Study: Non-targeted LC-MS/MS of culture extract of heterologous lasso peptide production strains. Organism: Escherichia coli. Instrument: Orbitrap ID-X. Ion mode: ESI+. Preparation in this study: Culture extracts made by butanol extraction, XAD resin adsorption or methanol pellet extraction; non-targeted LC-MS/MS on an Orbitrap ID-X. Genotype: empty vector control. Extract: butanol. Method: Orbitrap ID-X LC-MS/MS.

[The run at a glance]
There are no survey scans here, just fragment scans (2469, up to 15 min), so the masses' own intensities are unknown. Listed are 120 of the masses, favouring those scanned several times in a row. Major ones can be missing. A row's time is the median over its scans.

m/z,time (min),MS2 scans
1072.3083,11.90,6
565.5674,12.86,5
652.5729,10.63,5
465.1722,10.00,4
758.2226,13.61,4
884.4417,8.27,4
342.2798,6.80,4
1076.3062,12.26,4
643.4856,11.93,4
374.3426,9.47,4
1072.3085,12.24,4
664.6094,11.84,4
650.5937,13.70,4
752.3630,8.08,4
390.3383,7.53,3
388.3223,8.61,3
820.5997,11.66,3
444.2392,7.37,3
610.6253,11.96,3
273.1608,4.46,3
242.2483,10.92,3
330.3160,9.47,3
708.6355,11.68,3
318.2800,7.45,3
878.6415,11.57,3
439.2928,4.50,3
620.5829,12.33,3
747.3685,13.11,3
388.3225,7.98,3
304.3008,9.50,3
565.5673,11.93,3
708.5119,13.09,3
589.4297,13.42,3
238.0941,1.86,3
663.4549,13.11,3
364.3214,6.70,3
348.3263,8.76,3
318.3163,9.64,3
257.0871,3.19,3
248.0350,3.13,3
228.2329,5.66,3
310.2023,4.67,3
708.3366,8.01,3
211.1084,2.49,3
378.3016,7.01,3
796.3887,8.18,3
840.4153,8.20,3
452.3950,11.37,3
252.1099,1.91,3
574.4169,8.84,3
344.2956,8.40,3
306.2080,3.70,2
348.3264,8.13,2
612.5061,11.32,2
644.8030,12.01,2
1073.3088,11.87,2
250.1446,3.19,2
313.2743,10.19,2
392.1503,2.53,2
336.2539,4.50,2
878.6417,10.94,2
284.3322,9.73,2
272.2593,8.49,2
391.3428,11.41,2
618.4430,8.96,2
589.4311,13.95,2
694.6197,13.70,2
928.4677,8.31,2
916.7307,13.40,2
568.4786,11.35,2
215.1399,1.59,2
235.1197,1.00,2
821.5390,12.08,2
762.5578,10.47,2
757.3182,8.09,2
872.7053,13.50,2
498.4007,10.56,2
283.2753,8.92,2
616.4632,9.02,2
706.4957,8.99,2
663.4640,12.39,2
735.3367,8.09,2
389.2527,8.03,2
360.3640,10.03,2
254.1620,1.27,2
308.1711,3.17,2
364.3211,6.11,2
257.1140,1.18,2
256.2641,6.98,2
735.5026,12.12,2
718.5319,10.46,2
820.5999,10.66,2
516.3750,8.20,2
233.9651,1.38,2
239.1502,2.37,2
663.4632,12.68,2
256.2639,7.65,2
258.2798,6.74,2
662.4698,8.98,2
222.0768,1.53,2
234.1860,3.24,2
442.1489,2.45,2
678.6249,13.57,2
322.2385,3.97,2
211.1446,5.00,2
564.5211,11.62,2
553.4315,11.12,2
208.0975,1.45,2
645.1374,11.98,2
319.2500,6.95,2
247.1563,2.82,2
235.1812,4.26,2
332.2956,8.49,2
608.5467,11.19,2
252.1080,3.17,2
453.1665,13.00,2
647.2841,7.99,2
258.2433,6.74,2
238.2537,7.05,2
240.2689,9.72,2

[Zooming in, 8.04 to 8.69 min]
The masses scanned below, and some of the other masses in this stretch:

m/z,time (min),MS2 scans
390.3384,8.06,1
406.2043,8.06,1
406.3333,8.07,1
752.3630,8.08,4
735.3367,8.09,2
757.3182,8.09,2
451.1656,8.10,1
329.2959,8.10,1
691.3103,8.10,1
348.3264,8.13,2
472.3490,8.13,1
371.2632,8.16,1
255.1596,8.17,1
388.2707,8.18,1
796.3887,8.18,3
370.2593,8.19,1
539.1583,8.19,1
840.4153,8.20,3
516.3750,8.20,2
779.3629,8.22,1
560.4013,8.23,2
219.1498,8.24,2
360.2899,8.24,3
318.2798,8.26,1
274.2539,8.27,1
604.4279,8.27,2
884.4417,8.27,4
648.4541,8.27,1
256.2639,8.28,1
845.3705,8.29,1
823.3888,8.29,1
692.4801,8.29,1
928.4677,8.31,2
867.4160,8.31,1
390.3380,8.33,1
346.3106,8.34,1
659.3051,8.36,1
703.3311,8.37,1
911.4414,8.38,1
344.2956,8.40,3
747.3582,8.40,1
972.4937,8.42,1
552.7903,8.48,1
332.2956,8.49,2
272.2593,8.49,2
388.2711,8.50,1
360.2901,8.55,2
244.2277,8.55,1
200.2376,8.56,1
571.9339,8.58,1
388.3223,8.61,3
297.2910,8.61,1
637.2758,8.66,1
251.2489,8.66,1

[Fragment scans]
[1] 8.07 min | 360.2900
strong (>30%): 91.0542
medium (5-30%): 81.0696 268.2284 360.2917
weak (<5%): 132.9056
Likely formula C23H38NO2 ([M]+, ion C23H38NO2+).
Peak assignments:
360.2917 C23H38NO2+ (precursor)
91.0542 C7H7+
81.0696 C6H9+

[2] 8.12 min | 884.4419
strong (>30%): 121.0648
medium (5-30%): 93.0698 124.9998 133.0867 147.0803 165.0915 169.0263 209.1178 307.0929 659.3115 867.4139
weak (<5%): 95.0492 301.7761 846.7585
Mass differences fit NH3 to 867.4139. Small ions: 165.0915 C10H13O2+, 121.0648 C8H9O+, 93.0698 C7H9+.

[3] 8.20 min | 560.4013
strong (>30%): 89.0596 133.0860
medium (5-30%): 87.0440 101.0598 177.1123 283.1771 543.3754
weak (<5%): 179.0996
Likely formula C26H54O11 ([M+NH4]+, ion C26H58NO11+). Class: Organooxygen compounds.
Peak assignments:
543.3754 C26H55O11+ (loss of NH3)
283.1771 C15H25NO4+•
177.1123 C8H17O4+
133.0860 C6H13O3+
101.0598 C5H9O2+
89.0596 C4H9O2+
87.0440 C4H7O2+
Candidates for C26H54O11 [M+NH4]+, with the chance of each:
0.12 CC(CO)OCC(C)OCC(C)OCC(C)OCC(C)OCC(C)OCCOCCOCCOCCO (in silico)
0.04 CC(O)COC(C)COC(C)COC(C)COC(C)COC(C)COCCOCCOCCOCCO (in silico)
0.84 other

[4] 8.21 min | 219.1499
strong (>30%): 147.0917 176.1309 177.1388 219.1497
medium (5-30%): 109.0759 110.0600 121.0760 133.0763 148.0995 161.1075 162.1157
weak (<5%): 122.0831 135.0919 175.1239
Likely formula C13H18N2O ([M+H]+, ion C13H19N2O+).
Peak assignments:
219.1497 C13H19N2O+ (precursor)
177.1388 C11H17N2+ (loss of C2H2O)
176.1309 C11H16N2+•
175.1239 C11H15N2+ (loss of C2H4O)
161.1075 C10H13N2+ (loss of C3H6O)
147.0917 C9H11N2+ (loss of C4H8O)
135.0919 C8H11N2+ (loss of C5H8O)
133.0763 C8H9N2+ (loss of C5H10O)
121.0760 C7H9N2+ (loss of C6H10O)
110.0600 C6H8NO+
109.0759 C6H9N2+

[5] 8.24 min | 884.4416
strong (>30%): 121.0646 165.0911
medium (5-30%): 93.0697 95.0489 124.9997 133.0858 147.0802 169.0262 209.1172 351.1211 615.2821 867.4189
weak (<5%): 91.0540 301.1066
Small ions: 165.0911 C10H13O2+, 133.0858 C6H13O3+, 121.0646 C8H9O+, 95.0489 C6H7O+, 93.0697 C7H9+.

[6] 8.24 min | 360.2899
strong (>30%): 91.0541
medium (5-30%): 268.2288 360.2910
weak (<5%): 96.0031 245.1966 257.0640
Composition C23H38NO2+; not identified further.
Peak assignments:
360.2910 C23H38NO2+ (precursor)
91.0541 C7H7+

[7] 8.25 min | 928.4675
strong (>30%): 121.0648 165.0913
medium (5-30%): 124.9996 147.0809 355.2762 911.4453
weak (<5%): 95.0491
Small ions: 165.0913 C10H13O2+, 121.0648 C8H9O+.

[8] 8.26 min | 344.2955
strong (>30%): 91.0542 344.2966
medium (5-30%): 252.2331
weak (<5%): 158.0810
Composition C23H38NO+; not identified further.
Peak assignments:
344.2966 C23H38NO+ (precursor)
252.2331 C16H30NO+ (loss of C7H8)
91.0542 C7H7+

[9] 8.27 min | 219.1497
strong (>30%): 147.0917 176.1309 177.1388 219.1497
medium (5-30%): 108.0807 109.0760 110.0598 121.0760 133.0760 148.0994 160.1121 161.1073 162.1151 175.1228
Likely formula C13H18N2O ([M+H]+, ion C13H19N2O+).
Peak assignments:
219.1497 C13H19N2O+ (precursor)
177.1388 C11H17N2+ (loss of C2H2O)
176.1309 C11H16N2+•
175.1228 C11H15N2+ (loss of C2H4O)
162.1151 C10H14N2+•
161.1073 C10H13N2+ (loss of C3H6O)
160.1121 C11H14N+ (loss of C2H5NO)
147.0917 C9H11N2+ (loss of C4H8O)
133.0760 C8H9N2+ (loss of C5H10O)
121.0760 C7H9N2+ (loss of C6H10O)
110.0598 C6H8NO+
109.0760 C6H9N2+
108.0807 C7H10N+

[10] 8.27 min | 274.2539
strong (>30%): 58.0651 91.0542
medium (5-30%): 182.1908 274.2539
Likely formula C19H32N ([M]+, ion C19H32N+).
Peak assignments:
274.2539 C19H32N+ (precursor)
182.1908 C12H24N+ (loss of C7H8)
91.0542 C7H7+
58.0651 C3H8N+
Candidates for C19H32N [M]+, with the chance of each:
0.48 benzyl-dec-9-enyl-dimethylazanium, C=CCCCCCCCC[N+](C)(C)Cc1ccccc1
0.52 other

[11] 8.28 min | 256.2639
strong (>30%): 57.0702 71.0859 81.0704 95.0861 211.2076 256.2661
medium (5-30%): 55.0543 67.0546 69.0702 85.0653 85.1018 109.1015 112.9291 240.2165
Small ions: 85.0653 C5H9O+, 71.0859 C5H11+, 69.0702 C5H9+, 57.0702 C4H9+, 55.0543 C4H7+.

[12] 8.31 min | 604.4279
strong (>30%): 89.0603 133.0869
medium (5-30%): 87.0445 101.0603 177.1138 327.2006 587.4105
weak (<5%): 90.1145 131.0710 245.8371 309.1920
Likely formula C28H58O12 ([M+NH4]+, ion C28H62NO12+). Class: Organooxygen compounds.
Peak assignments:
327.2006 C14H31O8+
177.1138 C11H15NO+•
131.0710 C6H11O3+
101.0603 C5H9O2+
89.0603 C4H9O2+
87.0445 C4H7O2+
Candidates for C28H58O12 [M+NH4]+, with the chance of each:
0.09 CC(CO)OCC(C)OCC(C)OCC(C)OCC(C)OCC(C)OCCOCCOCCOCCOCCO (in silico)
0.04 CC(O)COC(C)COC(C)COC(C)COC(C)COC(C)COCCOCCOCCOCCOCCO (in silico)
0.87 other

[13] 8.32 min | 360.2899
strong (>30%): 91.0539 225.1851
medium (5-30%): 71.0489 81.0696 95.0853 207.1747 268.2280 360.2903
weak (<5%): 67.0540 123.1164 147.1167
Composition C23H38NO2+; not identified further.
Peak assignments:
360.2903 C23H38NO2+ (precursor)
268.2280 C16H30NO2+ (loss of C7H8)
225.1851 C14H25O2+
207.1747 C14H23O+
147.1167 C11H15+
95.0853 C7H11+
91.0539 C7H7+
81.0696 C6H9+
71.0489 C4H7O+

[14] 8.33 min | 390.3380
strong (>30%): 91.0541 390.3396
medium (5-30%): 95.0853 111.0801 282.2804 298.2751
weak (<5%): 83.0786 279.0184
Tentative formulas, best first: C25H44NO2+ 0.79. Top candidate: [M+H]+ of C25H43NO2. If C25H44NO2+: assigned product ions: 298.2751 C18H36NO2+, 111.0801 C7H11O+, 95.0853 C7H11+, 91.0541 C7H7+.

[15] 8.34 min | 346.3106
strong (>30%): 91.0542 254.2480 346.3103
Likely formula C23H40NO ([M]+, ion C23H40NO+). Class: Benzene and substituted derivatives.
Peak assignments:
346.3103 C23H40NO+ (precursor)
254.2480 C16H32NO+ (loss of C7H8)
91.0542 C7H7+
Candidates for C23H40NO [M]+, with the chance of each:
0.06 CC(=O)CCCCCCCCCCCC[N+](C)(C)Cc1ccccc1
0.04 CCCCCCCCCCCC(=O)CC[N+](C)(C)Cc1ccccc1 (in silico)
0.03 CCCCCCCCC(=O)CCCCC[N+](C)(C)Cc1ccccc1 (in silico)
0.87 other

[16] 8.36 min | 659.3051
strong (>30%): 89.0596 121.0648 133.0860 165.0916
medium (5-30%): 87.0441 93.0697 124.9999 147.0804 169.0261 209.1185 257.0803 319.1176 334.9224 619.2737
Tentative formulas, best first: C33H48NaO12+ 0.58. Top candidate: [M+Na]+ of C33H48O12. If C33H48NaO12+: fragments: 319.1176 C17H19O6+, 257.0803 C15H13O4+, 169.0261 C9H6NaO2+, 165.0916 C10H13O2+, 147.0804 C10H11O+, 133.0860 C6H13O3+, 121.0648 C8H9O+, 93.0697 C7H9+, 89.0596 C4H9O2+, 87.0441 C4H7O2+.

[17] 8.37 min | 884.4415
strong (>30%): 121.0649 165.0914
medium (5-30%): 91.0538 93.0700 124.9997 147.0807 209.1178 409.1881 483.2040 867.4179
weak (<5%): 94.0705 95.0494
Small ions: 165.0914 C10H13O2+, 121.0649 C8H9O+, 93.0700 C7H9+, 91.0538 C7H7+.

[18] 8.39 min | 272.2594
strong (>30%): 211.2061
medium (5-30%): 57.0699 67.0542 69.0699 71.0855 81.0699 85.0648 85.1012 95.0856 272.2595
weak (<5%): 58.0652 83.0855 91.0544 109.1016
Composition C16H34NO2+; not identified further.
Peak assignments:
272.2595 C16H34NO2+ (precursor)
211.2061 C14H27O+ (loss of C2H7NO)
109.1016 C8H13+
95.0856 C7H11+
85.1012 C6H13+
85.0648 C5H9O+
81.0699 C6H9+
71.0855 C5H11+
69.0699 C5H9+
67.0542 C5H7+
57.0699 C4H9+

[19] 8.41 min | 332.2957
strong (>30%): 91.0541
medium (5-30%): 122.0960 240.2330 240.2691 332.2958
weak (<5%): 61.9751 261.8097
Likely formula C22H37NO ([M+H]+, ion C22H38NO+).
Peak assignments:
332.2958 C22H38NO+ (precursor)
240.2691 C16H34N+ (loss of C6H4O)
240.2330 C15H30NO+ (loss of C7H8)
122.0960 C8H12N+
91.0541 C7H7+

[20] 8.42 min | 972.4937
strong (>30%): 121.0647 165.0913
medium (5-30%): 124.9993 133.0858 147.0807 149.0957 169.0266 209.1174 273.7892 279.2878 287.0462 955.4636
Mass differences fit NH3 to 955.4636. Small ions: 165.0913 C10H13O2+, 149.0957 C10H13O+, 133.0858 C6H13O3+, 121.0647 C8H9O+.

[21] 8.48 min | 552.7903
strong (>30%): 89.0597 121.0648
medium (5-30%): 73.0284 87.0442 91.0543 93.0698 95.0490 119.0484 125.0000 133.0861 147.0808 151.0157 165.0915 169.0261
Small ions: 165.0915 C10H13O2+, 133.0861 C6H13O3+, 121.0648 C8H9O+, 95.0490 C6H7O+, 93.0698 C7H9+, 91.0543 C7H7+, 89.0597 C4H9O2+, 87.0442 C4H7O2+, 73.0284 C3H5O2+.

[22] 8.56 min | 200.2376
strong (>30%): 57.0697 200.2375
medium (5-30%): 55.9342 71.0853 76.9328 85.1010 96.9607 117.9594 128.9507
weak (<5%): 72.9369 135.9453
Best ion formula, uncertain: C13H30N+. The call may need more than this one scan.
Peak assignments:
200.2375 C13H30N+ (precursor)
85.1010 C6H13+
71.0853 C5H11+
57.0697 C4H9+

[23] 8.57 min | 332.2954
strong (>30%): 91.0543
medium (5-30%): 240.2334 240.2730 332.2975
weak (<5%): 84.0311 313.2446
Composition C22H38NO+; not identified further. This scan alone may not settle the call.
Peak assignments:
332.2975 C22H38NO+ (precursor)
91.0543 C7H7+

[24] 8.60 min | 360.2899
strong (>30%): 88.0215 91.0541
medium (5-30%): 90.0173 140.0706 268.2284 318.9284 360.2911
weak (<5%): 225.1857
Composition C23H38NO2+; not identified further. This scan alone may not settle the call. Much of the strong signal is not assigned to this ion.

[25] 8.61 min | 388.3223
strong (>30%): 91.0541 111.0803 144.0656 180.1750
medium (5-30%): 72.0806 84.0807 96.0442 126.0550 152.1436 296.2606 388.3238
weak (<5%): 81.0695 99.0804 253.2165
Best ion formula, uncertain: C25H42NO2+.
Peak assignments:
388.3238 C25H42NO2+ (precursor)
253.2165 C16H29O2+
180.1750 C12H22N+
152.1436 C10H18N+
126.0550 C6H8NO2+
111.0803 C7H11O+
99.0804 C6H11O+
96.0442 C5H6NO+
91.0541 C7H7+
84.0807 C5H10N+
72.0806 C4H10N+

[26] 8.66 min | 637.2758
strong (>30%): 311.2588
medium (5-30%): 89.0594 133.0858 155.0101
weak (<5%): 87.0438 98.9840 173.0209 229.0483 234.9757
Small ions: 133.0858 C6H13O3+, 89.0594 C4H9O2+.

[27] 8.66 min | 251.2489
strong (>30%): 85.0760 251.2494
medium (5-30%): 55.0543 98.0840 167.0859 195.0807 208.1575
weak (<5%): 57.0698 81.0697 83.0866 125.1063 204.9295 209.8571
Likely formula C16H30N2 ([M+H]+, ion C16H31N2+).
Peak assignments:
251.2494 C16H31N2+ (precursor)
85.0760 C4H9N2+
81.0697 C6H9+
57.0698 C4H9+
55.0543 C4H7+
Candidates for C16H30N2 [M+H]+, with the chance of each:
0.10 1,4-dicyclohexylpiperazine, C1CCC(N2CCN(C3CCCCC3)CC2)CC1
0.90 other

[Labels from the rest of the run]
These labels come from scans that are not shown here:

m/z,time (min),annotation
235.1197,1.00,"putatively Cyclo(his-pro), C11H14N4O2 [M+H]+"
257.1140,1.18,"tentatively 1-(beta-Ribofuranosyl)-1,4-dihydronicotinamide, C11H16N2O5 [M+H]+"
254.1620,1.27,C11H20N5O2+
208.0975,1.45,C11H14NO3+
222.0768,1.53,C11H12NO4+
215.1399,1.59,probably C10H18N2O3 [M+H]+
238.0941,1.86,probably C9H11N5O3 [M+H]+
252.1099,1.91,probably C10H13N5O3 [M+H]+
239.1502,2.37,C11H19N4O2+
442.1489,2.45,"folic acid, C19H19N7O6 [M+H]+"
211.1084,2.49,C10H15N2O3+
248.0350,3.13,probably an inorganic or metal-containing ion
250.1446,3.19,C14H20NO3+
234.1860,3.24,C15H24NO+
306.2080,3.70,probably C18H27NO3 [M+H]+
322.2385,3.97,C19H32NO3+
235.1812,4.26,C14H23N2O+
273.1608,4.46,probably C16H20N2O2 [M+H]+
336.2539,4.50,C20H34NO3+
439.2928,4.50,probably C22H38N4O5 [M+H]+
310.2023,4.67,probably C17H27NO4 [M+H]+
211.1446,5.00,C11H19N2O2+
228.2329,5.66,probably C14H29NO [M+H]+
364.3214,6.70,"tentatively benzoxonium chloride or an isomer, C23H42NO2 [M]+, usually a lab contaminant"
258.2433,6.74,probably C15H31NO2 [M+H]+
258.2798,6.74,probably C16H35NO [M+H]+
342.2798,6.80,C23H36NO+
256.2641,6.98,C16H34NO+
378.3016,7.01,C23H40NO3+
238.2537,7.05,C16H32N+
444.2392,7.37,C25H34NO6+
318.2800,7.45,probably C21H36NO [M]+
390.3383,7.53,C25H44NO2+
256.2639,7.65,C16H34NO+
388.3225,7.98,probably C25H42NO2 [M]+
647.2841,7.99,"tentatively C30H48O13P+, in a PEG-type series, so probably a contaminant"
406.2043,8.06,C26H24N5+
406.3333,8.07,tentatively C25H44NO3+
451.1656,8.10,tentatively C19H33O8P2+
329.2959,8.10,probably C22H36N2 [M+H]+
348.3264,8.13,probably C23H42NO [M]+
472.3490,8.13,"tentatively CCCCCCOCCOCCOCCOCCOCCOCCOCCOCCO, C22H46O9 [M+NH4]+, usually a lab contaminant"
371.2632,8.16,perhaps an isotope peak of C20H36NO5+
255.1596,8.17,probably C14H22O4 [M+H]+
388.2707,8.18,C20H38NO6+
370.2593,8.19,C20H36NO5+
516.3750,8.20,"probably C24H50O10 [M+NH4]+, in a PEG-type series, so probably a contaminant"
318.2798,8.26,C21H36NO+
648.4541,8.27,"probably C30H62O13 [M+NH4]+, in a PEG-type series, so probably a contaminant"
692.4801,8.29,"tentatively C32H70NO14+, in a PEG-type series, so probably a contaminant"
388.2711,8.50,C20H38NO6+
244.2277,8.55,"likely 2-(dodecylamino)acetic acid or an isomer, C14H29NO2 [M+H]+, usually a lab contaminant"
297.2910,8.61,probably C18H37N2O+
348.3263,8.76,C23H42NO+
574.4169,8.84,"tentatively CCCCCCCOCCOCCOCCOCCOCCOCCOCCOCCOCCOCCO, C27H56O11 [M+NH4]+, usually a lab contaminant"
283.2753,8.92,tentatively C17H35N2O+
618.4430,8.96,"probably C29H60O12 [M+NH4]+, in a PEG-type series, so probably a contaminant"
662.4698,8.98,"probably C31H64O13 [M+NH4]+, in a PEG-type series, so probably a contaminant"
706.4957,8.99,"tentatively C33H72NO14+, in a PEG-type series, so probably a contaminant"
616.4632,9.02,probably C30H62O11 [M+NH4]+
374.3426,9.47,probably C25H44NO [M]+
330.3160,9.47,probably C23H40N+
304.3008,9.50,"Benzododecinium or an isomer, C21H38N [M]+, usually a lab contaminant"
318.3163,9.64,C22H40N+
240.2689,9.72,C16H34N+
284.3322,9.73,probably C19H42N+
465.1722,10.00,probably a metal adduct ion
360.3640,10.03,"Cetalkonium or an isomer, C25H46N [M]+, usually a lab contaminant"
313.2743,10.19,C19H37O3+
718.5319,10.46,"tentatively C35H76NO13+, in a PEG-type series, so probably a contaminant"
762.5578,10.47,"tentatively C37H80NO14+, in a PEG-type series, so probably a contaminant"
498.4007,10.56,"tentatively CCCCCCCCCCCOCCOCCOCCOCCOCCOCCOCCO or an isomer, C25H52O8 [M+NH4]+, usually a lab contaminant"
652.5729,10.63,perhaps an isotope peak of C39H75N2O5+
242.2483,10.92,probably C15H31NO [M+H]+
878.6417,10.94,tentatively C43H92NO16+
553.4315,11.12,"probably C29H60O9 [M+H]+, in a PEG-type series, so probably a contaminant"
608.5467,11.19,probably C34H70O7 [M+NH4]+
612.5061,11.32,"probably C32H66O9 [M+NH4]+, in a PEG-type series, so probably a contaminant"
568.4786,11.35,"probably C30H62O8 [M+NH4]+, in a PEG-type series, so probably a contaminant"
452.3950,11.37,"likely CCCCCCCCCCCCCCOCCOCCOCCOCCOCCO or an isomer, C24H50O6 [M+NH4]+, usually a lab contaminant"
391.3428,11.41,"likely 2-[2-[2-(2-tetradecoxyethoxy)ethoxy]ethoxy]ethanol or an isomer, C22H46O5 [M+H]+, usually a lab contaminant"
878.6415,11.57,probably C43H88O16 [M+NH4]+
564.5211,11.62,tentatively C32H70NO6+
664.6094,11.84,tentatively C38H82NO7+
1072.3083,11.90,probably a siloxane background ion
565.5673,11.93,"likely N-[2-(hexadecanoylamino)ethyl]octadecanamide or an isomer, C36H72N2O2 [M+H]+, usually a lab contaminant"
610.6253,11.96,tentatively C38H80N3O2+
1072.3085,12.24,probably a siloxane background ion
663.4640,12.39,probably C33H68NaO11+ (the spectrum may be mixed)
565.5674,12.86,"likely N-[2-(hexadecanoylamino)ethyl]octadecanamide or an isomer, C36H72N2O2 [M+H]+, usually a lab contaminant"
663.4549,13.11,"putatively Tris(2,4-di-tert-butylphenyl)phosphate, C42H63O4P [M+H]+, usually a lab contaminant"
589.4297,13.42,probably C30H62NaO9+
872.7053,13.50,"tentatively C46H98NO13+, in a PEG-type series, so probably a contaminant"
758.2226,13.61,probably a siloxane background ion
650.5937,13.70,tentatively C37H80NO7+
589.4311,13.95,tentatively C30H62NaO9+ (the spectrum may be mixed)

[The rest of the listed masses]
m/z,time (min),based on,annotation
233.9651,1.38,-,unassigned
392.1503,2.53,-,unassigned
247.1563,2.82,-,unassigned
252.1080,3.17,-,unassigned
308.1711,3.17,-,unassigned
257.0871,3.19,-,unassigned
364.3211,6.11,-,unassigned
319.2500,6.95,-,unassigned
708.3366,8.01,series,"likely an ethoxylated polymer, one of a series with steps of C2H4O"
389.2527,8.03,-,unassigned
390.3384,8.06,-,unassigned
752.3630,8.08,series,"likely an ethoxylated polymer, one of a series with steps of C2H4O"
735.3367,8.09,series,"likely an ethoxylated polymer, one of a series with steps of C2H4O"
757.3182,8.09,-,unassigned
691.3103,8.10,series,"likely an ethoxylated polymer, one of a series with steps of C2H4O"
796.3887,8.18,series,"likely an ethoxylated polymer, one of a series with steps of C2H4O"
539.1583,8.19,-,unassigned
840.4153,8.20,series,"likely an ethoxylated polymer, one of a series with steps of C2H4O"
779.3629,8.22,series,"likely an ethoxylated polymer, one of a series with steps of C2H4O"
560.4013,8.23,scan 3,"probably C26H54O11 [M+NH4]+, in a PEG-type series, so probably a contaminant"
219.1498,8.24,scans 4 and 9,probably C13H18N2O [M+H]+
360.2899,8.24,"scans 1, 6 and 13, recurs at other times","probably C23H38NO2 [M]+ (perhaps background, or a peak's tail)"
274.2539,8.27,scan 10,probably C19H32N [M]+
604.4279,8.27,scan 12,"probably C28H58O12 [M+NH4]+, in a PEG-type series, so probably a contaminant"
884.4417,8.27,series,"likely an ethoxylated polymer, one of a series with steps of C2H4O"
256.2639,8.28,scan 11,unassigned
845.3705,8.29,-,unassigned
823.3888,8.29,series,"likely an ethoxylated polymer, one of a series with steps of C2H4O"
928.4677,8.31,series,"likely an ethoxylated polymer, one of a series with steps of C2H4O"
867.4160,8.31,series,"likely an ethoxylated polymer, one of a series with steps of C2H4O"
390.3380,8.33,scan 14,unassigned
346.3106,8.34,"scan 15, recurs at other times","probably C23H40NO [M]+ (perhaps background, or a peak's tail)"
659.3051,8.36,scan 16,unassigned
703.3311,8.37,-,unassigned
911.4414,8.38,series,"likely an ethoxylated polymer, one of a series with steps of C2H4O"
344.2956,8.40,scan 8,C23H38NO+
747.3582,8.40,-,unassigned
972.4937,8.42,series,"likely an ethoxylated polymer, one of a series with steps of C2H4O"
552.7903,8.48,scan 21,unassigned
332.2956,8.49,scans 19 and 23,probably C22H37NO [M+H]+
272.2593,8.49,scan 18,C16H34NO2+
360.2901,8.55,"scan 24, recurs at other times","probably C23H38NO2+ (the spectrum may be mixed) (perhaps background, or a peak's tail)"
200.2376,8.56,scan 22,tentatively C13H30N+
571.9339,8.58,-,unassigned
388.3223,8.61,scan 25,tentatively C25H42NO2+
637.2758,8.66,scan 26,unassigned
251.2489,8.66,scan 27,probably C16H30N2 [M+H]+
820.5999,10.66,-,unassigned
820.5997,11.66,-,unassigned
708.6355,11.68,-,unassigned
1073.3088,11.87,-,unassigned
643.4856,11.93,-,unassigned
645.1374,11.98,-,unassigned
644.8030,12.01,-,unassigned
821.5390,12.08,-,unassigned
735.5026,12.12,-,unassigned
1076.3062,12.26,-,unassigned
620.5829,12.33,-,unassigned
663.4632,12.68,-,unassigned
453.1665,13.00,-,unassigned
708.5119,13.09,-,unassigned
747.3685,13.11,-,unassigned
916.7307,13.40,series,"likely an ethoxylated polymer, one of a series with steps of C2H4O"
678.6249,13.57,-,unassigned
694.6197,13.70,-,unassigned